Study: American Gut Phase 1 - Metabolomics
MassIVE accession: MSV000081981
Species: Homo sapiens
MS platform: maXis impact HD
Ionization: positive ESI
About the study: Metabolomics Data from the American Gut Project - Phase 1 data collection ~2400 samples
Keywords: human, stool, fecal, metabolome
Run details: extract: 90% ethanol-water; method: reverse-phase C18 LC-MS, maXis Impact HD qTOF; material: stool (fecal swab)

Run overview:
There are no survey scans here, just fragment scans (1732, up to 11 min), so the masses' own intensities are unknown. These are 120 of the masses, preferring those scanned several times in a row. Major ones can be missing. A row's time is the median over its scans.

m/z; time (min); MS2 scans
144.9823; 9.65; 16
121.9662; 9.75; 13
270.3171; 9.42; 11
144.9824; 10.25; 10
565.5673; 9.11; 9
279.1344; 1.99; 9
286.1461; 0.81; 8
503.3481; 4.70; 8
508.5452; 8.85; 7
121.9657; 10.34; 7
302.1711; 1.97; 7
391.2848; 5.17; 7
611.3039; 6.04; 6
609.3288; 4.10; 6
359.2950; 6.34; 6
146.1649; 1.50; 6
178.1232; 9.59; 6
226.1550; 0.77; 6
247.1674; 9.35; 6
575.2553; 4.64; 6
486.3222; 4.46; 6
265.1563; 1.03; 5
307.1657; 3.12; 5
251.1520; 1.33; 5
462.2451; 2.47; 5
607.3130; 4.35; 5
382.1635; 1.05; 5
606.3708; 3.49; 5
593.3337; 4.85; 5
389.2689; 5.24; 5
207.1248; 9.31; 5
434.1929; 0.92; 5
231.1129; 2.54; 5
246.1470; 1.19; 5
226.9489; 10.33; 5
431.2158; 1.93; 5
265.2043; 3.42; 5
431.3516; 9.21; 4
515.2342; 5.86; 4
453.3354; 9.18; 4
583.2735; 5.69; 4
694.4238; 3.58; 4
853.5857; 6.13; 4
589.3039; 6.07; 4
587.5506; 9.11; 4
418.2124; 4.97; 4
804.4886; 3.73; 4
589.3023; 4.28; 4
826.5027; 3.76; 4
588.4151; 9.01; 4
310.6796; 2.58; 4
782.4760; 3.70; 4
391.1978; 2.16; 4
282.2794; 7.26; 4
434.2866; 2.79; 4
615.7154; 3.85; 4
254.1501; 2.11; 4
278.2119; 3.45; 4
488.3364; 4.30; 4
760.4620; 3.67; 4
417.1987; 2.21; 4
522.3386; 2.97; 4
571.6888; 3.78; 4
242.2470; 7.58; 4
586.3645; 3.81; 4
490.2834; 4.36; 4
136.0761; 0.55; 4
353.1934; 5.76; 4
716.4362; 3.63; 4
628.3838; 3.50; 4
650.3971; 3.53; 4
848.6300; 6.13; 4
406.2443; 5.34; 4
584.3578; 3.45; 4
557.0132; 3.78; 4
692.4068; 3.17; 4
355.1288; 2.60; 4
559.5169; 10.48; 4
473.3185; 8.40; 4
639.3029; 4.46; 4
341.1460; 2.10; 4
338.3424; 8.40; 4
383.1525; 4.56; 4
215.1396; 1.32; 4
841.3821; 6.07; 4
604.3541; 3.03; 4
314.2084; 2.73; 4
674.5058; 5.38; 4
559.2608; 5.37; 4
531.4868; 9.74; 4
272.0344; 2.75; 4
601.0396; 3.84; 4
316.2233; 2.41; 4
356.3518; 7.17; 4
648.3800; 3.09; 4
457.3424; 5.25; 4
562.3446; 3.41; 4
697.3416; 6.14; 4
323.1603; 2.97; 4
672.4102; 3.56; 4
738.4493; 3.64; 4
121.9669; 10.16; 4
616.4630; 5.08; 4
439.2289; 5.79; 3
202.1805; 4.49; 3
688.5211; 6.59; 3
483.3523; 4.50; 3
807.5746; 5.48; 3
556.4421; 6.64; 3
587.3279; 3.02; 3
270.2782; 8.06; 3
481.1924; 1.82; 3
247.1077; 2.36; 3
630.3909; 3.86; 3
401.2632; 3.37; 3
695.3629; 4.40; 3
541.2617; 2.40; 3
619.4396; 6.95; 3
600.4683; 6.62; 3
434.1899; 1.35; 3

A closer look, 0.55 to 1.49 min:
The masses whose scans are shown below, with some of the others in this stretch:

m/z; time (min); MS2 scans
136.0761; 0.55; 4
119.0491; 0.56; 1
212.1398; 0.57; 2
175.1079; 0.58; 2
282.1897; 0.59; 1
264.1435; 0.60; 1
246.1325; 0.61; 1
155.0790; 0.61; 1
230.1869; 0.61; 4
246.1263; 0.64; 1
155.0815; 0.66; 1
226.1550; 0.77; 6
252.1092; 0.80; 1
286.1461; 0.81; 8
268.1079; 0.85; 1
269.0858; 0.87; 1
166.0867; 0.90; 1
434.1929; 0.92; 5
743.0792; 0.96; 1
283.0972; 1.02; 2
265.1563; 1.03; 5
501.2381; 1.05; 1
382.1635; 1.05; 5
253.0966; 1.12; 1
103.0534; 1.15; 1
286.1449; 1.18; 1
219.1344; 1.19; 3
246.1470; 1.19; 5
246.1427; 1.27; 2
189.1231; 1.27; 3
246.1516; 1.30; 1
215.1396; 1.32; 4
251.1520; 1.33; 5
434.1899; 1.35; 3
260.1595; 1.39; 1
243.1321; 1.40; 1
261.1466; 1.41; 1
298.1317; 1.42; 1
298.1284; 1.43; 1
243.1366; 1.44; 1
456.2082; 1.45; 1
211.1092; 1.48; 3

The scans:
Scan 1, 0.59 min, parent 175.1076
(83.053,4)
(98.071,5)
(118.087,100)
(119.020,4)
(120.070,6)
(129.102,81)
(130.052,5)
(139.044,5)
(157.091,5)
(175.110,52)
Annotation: Neutral losses: CH2O2 to 129.102. Candidate ion formulas, none certain: C7H15N2O3+, score 0.85. If right, neutral C7H14N2O3, [M+H]+. Under C7H15N2O3+: fragments: 129.102 C6H13N2O+, 118.087 C5H12NO2+. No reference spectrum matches.

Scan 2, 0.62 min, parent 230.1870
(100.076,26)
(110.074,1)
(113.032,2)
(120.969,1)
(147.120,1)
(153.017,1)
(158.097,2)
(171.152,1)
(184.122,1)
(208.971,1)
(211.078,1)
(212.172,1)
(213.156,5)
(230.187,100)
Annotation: Ion formula probably C11H24N3O2+.
Fragment ions:
  100.076: C5H10NO+
  230.187: C11H24N3O2+ (precursor)

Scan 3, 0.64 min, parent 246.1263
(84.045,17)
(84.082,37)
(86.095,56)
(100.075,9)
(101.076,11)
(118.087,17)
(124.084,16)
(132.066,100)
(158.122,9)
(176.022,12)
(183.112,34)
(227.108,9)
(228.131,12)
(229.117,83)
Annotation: Low-mass fragments fit 118.087 C5H12NO2+, 84.082 C5H10N+, 84.045 C4H6NO+. Possible markers: 84.082 (lysine or pipecolate immonium), 84.045 (glutamate or glutamine fragment). Formula: undetermined. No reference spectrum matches.

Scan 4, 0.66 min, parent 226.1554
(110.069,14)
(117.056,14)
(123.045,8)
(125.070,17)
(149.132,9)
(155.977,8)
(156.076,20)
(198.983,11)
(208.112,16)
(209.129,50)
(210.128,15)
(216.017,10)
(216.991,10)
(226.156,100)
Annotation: Ion formula probably C11H20N3O2+.

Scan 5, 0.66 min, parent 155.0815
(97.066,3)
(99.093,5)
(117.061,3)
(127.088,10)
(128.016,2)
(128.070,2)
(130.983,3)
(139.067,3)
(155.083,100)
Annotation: Likely formula C7H10N2O2 ([M+H]+, ion C7H11N2O2+).

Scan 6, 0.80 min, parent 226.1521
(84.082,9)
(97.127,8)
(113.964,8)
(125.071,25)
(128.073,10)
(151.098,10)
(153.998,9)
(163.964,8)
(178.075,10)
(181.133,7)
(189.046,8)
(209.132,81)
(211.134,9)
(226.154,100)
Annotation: Formula: undetermined. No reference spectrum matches.

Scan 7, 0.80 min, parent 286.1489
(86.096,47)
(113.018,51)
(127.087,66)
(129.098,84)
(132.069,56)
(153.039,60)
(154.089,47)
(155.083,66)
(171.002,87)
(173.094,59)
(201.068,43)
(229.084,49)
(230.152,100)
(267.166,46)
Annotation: Low-mass fragments fit 127.087 C6H11N2O+, 86.096 C5H12N+. Possible markers: 86.096 (leucine or isoleucine immonium). Formula: undetermined. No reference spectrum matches.

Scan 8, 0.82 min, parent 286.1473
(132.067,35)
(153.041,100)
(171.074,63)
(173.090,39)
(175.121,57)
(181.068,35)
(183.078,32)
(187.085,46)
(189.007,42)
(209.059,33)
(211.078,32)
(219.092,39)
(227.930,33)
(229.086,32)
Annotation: Formula: undetermined. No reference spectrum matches.

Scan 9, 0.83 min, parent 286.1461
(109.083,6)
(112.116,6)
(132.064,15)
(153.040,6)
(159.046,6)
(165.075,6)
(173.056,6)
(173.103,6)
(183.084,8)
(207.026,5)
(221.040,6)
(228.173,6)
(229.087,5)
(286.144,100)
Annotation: Formula: undetermined. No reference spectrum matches.

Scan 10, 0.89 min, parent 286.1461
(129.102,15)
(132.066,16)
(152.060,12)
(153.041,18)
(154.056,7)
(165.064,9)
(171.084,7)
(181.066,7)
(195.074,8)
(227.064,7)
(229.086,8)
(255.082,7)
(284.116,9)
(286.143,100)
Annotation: Low-mass fragments fit 132.066 C5H10NO3+. Formula: undetermined. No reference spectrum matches.

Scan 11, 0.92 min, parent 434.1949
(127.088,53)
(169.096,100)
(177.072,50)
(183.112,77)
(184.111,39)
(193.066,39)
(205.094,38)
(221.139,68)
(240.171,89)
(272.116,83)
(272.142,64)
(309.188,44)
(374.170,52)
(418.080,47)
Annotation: Neutral losses: C6H10O5 to 272.142. Low-mass fragments fit 127.088 C6H11N2O+. Formula: undetermined. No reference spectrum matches.

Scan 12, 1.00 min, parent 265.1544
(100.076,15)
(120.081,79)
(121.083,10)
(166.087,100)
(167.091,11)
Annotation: [M+H]+ of C14H20N2O3; a weak lead is 2-(5-aminopentanoylamino)-3-phenylpropanoic acid, NCCCCC(=O)NC(Cc1ccccc1)C(=O)O or something close to it. Likely class: Carboxylic acids and derivatives.
Fragment ions:
  100.076: C5H10NO+
  120.081: C8H10N+
  166.087: C9H12NO2+ (C5H9NO lost)
Possible structures for C14H20N2O3 [M+H]+ (probability):
  2-(5-aminopentanoylamino)-3-phenylpropanoic acid, NCCCCC(=O)NC(Cc1ccccc1)C(=O)O (0.24)
  2-(4-aminopentanoylamino)-3-phenylpropanoic acid, CC(N)CCC(=O)NC(Cc1ccccc1)C(=O)O (0.11)
  2-[(4-amino-2-methylbutanoyl)amino]-3-phenylpropanoic acid, CC(CCN)C(=O)NC(Cc1ccccc1)C(=O)O (0.04)
  other (0.61)

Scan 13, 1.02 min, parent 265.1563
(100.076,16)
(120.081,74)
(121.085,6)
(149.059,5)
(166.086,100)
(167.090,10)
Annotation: [M+H]+ of C14H20N2O3; a weak lead is 2-(5-aminopentanoylamino)-3-phenylpropanoic acid, NCCCCC(=O)NC(Cc1ccccc1)C(=O)O or something close to it. Likely class: Carboxylic acids and derivatives.
Fragment ions:
  100.076: C5H10NO+
  120.081: C8H10N+
  149.059: C9H9O2+
  166.086: C9H12NO2+ (C5H9NO lost)
Possible structures for C14H20N2O3 [M+H]+ (probability):
  2-(5-aminopentanoylamino)-3-phenylpropanoic acid, NCCCCC(=O)NC(Cc1ccccc1)C(=O)O (0.24)
  2-(4-aminopentanoylamino)-3-phenylpropanoic acid, CC(N)CCC(=O)NC(Cc1ccccc1)C(=O)O (0.11)
  2-[(4-amino-2-methylbutanoyl)amino]-3-phenylpropanoic acid, CC(CCN)C(=O)NC(Cc1ccccc1)C(=O)O (0.04)
  other (0.61)

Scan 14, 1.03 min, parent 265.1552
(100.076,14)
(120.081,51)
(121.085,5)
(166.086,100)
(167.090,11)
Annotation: [M+H]+ of C14H20N2O3; a weak lead is 2-(5-aminopentanoylamino)-3-phenylpropanoic acid, NCCCCC(=O)NC(Cc1ccccc1)C(=O)O or something close to it. Likely class: Carboxylic acids and derivatives.
Fragment ions:
  100.076: C5H10NO+
  120.081: C8H10N+
  166.086: C9H12NO2+ (C5H9NO lost)
Possible structures for C14H20N2O3 [M+H]+ (probability):
  2-(5-aminopentanoylamino)-3-phenylpropanoic acid, NCCCCC(=O)NC(Cc1ccccc1)C(=O)O (0.24)
  2-(4-aminopentanoylamino)-3-phenylpropanoic acid, CC(N)CCC(=O)NC(Cc1ccccc1)C(=O)O (0.11)
  2-[(4-amino-2-methylbutanoyl)amino]-3-phenylpropanoic acid, CC(CCN)C(=O)NC(Cc1ccccc1)C(=O)O (0.04)
  other (0.61)

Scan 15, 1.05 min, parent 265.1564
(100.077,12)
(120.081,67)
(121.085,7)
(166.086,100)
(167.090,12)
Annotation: [M+H]+ of C14H20N2O3; a weak lead is 2-(5-aminopentanoylamino)-3-phenylpropanoic acid, NCCCCC(=O)NC(Cc1ccccc1)C(=O)O or something close to it. Likely class: Carboxylic acids and derivatives.
Fragment ions:
  120.081: C8H10N+
  166.086: C9H12NO2+ (C5H9NO lost)
Possible structures for C14H20N2O3 [M+H]+ (probability):
  2-(5-aminopentanoylamino)-3-phenylpropanoic acid, NCCCCC(=O)NC(Cc1ccccc1)C(=O)O (0.24)
  2-(4-aminopentanoylamino)-3-phenylpropanoic acid, CC(N)CCC(=O)NC(Cc1ccccc1)C(=O)O (0.11)
  2-[(4-amino-2-methylbutanoyl)amino]-3-phenylpropanoic acid, CC(CCN)C(=O)NC(Cc1ccccc1)C(=O)O (0.04)
  other (0.61)

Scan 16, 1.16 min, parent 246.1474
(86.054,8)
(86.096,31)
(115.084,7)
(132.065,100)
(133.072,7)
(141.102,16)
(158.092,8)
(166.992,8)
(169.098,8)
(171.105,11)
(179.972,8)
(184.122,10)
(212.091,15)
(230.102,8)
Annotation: Low-mass fragments fit 86.096 C5H12N+. Possible markers: 86.096 (leucine or isoleucine immonium). Formula: undetermined. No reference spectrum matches.

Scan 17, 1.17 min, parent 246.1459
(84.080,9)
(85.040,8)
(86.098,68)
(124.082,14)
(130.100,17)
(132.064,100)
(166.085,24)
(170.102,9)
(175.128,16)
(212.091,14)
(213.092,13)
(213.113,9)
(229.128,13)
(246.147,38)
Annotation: Ion formula probably C10H20N3O4+. This scan alone may not settle the call.

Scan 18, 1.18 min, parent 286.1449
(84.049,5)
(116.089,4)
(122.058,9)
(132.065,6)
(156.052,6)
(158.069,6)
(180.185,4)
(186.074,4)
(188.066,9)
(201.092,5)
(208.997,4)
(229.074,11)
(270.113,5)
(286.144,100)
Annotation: Low-mass fragments fit 132.065 C5H10NO3+. Formula: undetermined. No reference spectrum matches.

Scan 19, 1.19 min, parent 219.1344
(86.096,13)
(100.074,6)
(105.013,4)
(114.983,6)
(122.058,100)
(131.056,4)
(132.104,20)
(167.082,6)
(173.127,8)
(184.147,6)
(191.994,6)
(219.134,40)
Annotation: [M+H]+ of C9H18N2O4; a weak lead is Serylleucine, CC(C)CC(NC(=O)C(N)CO)C(=O)O or something close to it. Likely class: Carboxylic acids and derivatives. This scan alone may not settle the call.
Fragment ions:
  86.096: C5H12N+
  167.082: C8H11N2O2+
  219.134: C9H19N2O4+ (precursor)

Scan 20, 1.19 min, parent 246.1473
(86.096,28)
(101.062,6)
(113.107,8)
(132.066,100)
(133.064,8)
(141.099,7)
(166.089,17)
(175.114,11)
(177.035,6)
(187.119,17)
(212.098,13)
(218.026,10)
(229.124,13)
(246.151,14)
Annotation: Low-mass fragments fit 113.107 C6H13N2+, 86.096 C5H12N+. Possible markers: 86.096 (leucine or isoleucine immonium). Formula: undetermined. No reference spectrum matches.

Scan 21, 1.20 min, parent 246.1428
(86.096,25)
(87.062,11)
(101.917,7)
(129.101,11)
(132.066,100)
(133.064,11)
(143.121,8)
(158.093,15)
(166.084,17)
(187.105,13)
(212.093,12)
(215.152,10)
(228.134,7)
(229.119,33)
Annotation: Low-mass fragments fit 86.096 C5H12N+. Possible markers: 86.096 (leucine or isoleucine immonium). Formula: undetermined. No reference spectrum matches.

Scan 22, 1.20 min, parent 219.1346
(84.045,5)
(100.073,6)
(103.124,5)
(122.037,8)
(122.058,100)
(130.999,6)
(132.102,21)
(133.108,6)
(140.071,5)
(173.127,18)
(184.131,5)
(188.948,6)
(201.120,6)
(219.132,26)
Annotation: [M+H]+ of C9H18N2O4; a weak lead is Serylleucine, CC(C)CC(NC(=O)C(N)CO)C(=O)O or something close to it. This scan alone may not settle the call.
Fragment ions:
  84.045: C4H6NO+
  103.124: C5H15N2+
  132.102: C6H14NO2+ (C3H5NO2 lost)
  140.071: C7H10NO2+
  219.132: C9H19N2O4+ (precursor)
Possible structures for C9H18N2O4 [M+H]+ (probability):
  Serylleucine, CC(C)CC(NC(=O)C(N)CO)C(=O)O (0.45)
  Ser-Ile, CCC(C)C(NC(=O)C(N)CO)C(=O)O (0.03)
  other (0.52)

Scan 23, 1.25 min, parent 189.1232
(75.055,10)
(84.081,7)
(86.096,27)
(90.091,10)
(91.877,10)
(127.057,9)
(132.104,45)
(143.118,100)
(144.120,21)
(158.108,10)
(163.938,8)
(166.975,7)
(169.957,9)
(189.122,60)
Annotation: Likely formula C8H16N2O3 ([M+H]+, ion C8H17N2O3+). Likely class: Carboxylic acids and derivatives. This scan alone may not settle the call.
Fragment ions:
  75.055: C2H7N2O+
  84.081: C5H10N+
  86.096: C5H12N+
  90.091: C4H12NO+ (C4H5NO2 lost)
  143.118: C7H15N2O+ (CH2O2 lost)
  189.122: C8H17N2O3+ (precursor)
Possible structures for C8H16N2O3 [M+H]+ (probability):
  Gly-Ile, CCC(C)C(NC(=O)CN)C(=O)O (0.11)
  Gly-Leu, CC(C)CC(NC(=O)CN)C(=O)O (0.06)
  other (0.83)

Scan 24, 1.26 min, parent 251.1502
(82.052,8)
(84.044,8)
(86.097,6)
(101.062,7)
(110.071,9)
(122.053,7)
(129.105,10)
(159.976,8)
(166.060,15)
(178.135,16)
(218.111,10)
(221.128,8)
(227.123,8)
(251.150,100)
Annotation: The ion is C12H19N4O2+. This scan alone may not settle the call.

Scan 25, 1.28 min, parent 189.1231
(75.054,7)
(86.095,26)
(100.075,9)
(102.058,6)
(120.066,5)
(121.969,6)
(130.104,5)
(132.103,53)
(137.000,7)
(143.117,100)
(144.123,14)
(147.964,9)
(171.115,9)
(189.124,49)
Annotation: Likely formula C8H16N2O3 ([M+H]+, ion C8H17N2O3+). Likely class: Carboxylic acids and derivatives. This scan alone may not settle the call.
Fragment ions:
  120.066: C4H10NO3+ (C4H7N lost)
  132.103: C6H14NO2+ (C2H3NO lost)
  143.117: C7H15N2O+ (CH2O2 lost)
  189.124: C8H17N2O3+ (precursor)
Possible structures for C8H16N2O3 [M+H]+ (probability):
  Gly-Ile, CCC(C)C(NC(=O)CN)C(=O)O (0.15)
  Gly-Leu, CC(C)CC(NC(=O)CN)C(=O)O (0.08)
  other (0.77)

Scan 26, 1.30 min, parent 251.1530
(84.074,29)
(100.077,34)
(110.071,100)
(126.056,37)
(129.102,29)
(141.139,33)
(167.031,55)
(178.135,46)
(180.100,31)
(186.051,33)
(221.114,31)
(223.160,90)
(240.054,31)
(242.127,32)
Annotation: Low-mass fragments fit 141.139 C8H17N2+. Formula: undetermined. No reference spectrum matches.

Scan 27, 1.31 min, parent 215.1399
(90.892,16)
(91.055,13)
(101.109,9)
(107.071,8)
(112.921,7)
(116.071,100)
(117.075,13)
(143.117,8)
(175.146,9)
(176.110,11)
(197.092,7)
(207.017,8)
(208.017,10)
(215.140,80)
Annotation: Likely formula C10H18N2O3 ([M+H]+, ion C10H19N2O3+). This scan alone may not settle the call.
Fragment ions:
  91.055: C7H7+
  107.071: C4H11O3+
  116.071: C5H10NO2+ (C5H9NO lost)
  215.140: C10H19N2O3+ (precursor)
Possible structures for C10H18N2O3 [M+H]+ (probability):
  Valylproline, CC(C)C(N)C(=O)N1CCCC1C(=O)O (0.10)
  other (0.90)

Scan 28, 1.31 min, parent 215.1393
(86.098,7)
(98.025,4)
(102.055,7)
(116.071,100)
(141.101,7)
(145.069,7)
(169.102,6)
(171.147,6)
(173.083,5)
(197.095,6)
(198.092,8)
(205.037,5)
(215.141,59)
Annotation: Likely formula C10H18N2O3 ([M+H]+, ion C10H19N2O3+). This scan alone may not settle the call.
Fragment ions:
  102.055: C4H8NO2+
  116.071: C5H10NO2+ (C5H9NO lost)
  215.141: C10H19N2O3+ (precursor)
Possible structures for C10H18N2O3 [M+H]+ (probability):
  Valylproline, CC(C)C(N)C(=O)N1CCCC1C(=O)O (0.11)
  other (0.89)

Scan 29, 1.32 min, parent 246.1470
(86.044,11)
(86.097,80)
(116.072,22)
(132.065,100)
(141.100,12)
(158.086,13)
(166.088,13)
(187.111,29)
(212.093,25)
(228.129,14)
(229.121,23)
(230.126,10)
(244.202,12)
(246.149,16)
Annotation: Neutral losses: NH3 to 229.121. Low-mass fragments fit 86.097 C5H12N+. Possible markers: 86.097 (leucine or isoleucine immonium). Formula: undetermined. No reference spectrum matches.

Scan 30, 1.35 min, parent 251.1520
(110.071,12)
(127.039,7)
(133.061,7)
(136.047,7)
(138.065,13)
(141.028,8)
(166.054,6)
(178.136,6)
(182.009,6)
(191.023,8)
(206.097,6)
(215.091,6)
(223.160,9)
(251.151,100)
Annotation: Ion formula probably C12H19N4O2+. This scan alone may not settle the call.

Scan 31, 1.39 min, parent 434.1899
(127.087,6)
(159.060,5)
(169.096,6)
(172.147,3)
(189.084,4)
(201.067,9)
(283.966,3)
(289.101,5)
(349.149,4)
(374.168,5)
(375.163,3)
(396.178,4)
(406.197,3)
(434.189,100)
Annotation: Neutral losses: CO to 406.197, C2H4O2 to 374.168. Low-mass fragments fit 127.087 C6H11N2O+. Formula: undetermined. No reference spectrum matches.

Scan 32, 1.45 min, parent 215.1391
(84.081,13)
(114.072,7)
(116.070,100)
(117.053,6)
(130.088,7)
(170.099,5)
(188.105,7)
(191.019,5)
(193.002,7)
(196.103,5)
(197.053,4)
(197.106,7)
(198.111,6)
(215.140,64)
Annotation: Likely formula C10H18N2O3 ([M+H]+, ion C10H19N2O3+). Likely class: Carboxylic acids and derivatives.
Fragment ions:
  84.081: C5H10N+
  116.070: C5H10NO2+ (C5H9NO lost)
  215.140: C10H19N2O3+ (precursor)
Possible structures for C10H18N2O3 [M+H]+ (probability):
  Valylproline, CC(C)C(N)C(=O)N1CCCC1C(=O)O (0.30)
  other (0.70)

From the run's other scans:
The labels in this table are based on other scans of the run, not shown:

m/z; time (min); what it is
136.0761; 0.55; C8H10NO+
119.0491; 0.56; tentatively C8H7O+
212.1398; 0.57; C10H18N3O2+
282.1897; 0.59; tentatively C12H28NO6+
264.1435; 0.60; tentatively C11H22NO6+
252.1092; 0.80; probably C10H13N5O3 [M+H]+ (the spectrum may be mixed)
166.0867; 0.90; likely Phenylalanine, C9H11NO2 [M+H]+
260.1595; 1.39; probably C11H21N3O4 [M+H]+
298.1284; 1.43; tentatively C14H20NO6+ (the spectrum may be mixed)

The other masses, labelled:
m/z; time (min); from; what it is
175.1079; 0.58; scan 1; not assigned
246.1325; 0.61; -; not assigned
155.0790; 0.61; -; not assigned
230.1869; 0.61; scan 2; tentatively C11H24N3O2+
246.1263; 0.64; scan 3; not assigned
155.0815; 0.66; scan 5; probably C7H10N2O2 [M+H]+
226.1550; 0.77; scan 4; tentatively C11H20N3O2+
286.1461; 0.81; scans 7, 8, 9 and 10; not assigned
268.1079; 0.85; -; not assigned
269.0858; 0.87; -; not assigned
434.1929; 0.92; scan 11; not assigned
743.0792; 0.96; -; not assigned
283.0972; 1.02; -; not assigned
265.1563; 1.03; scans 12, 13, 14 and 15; tentatively 2-(5-aminopentanoylamino)-3-phenylpropanoic acid or an isomer, C14H20N2O3 [M+H]+
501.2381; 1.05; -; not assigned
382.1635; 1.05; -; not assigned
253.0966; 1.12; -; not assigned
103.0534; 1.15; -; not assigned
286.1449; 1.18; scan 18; not assigned
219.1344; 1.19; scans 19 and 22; tentatively Serylleucine or an isomer, C9H18N2O4 [M+H]+
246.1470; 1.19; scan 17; tentatively C10H20N3O4+
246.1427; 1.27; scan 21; not assigned
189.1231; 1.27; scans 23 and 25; probably C8H16N2O3 [M+H]+
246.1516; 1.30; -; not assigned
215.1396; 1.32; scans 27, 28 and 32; probably C10H18N2O3 [M+H]+
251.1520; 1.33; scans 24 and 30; probably C12H19N4O2+
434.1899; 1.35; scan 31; not assigned
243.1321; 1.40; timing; probably [M+H-NH3]+ of the molecule that gives 260.1595 (C11H21N3O4)
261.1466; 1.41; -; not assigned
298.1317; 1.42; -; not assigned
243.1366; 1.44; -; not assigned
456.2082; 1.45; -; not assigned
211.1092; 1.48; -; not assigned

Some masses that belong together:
- At 1.39 min, 2 masses probably come from one molecule, C11H21N3O4: 260.1595 [M+H]+ and 243.1321 [M+H-NH3]+.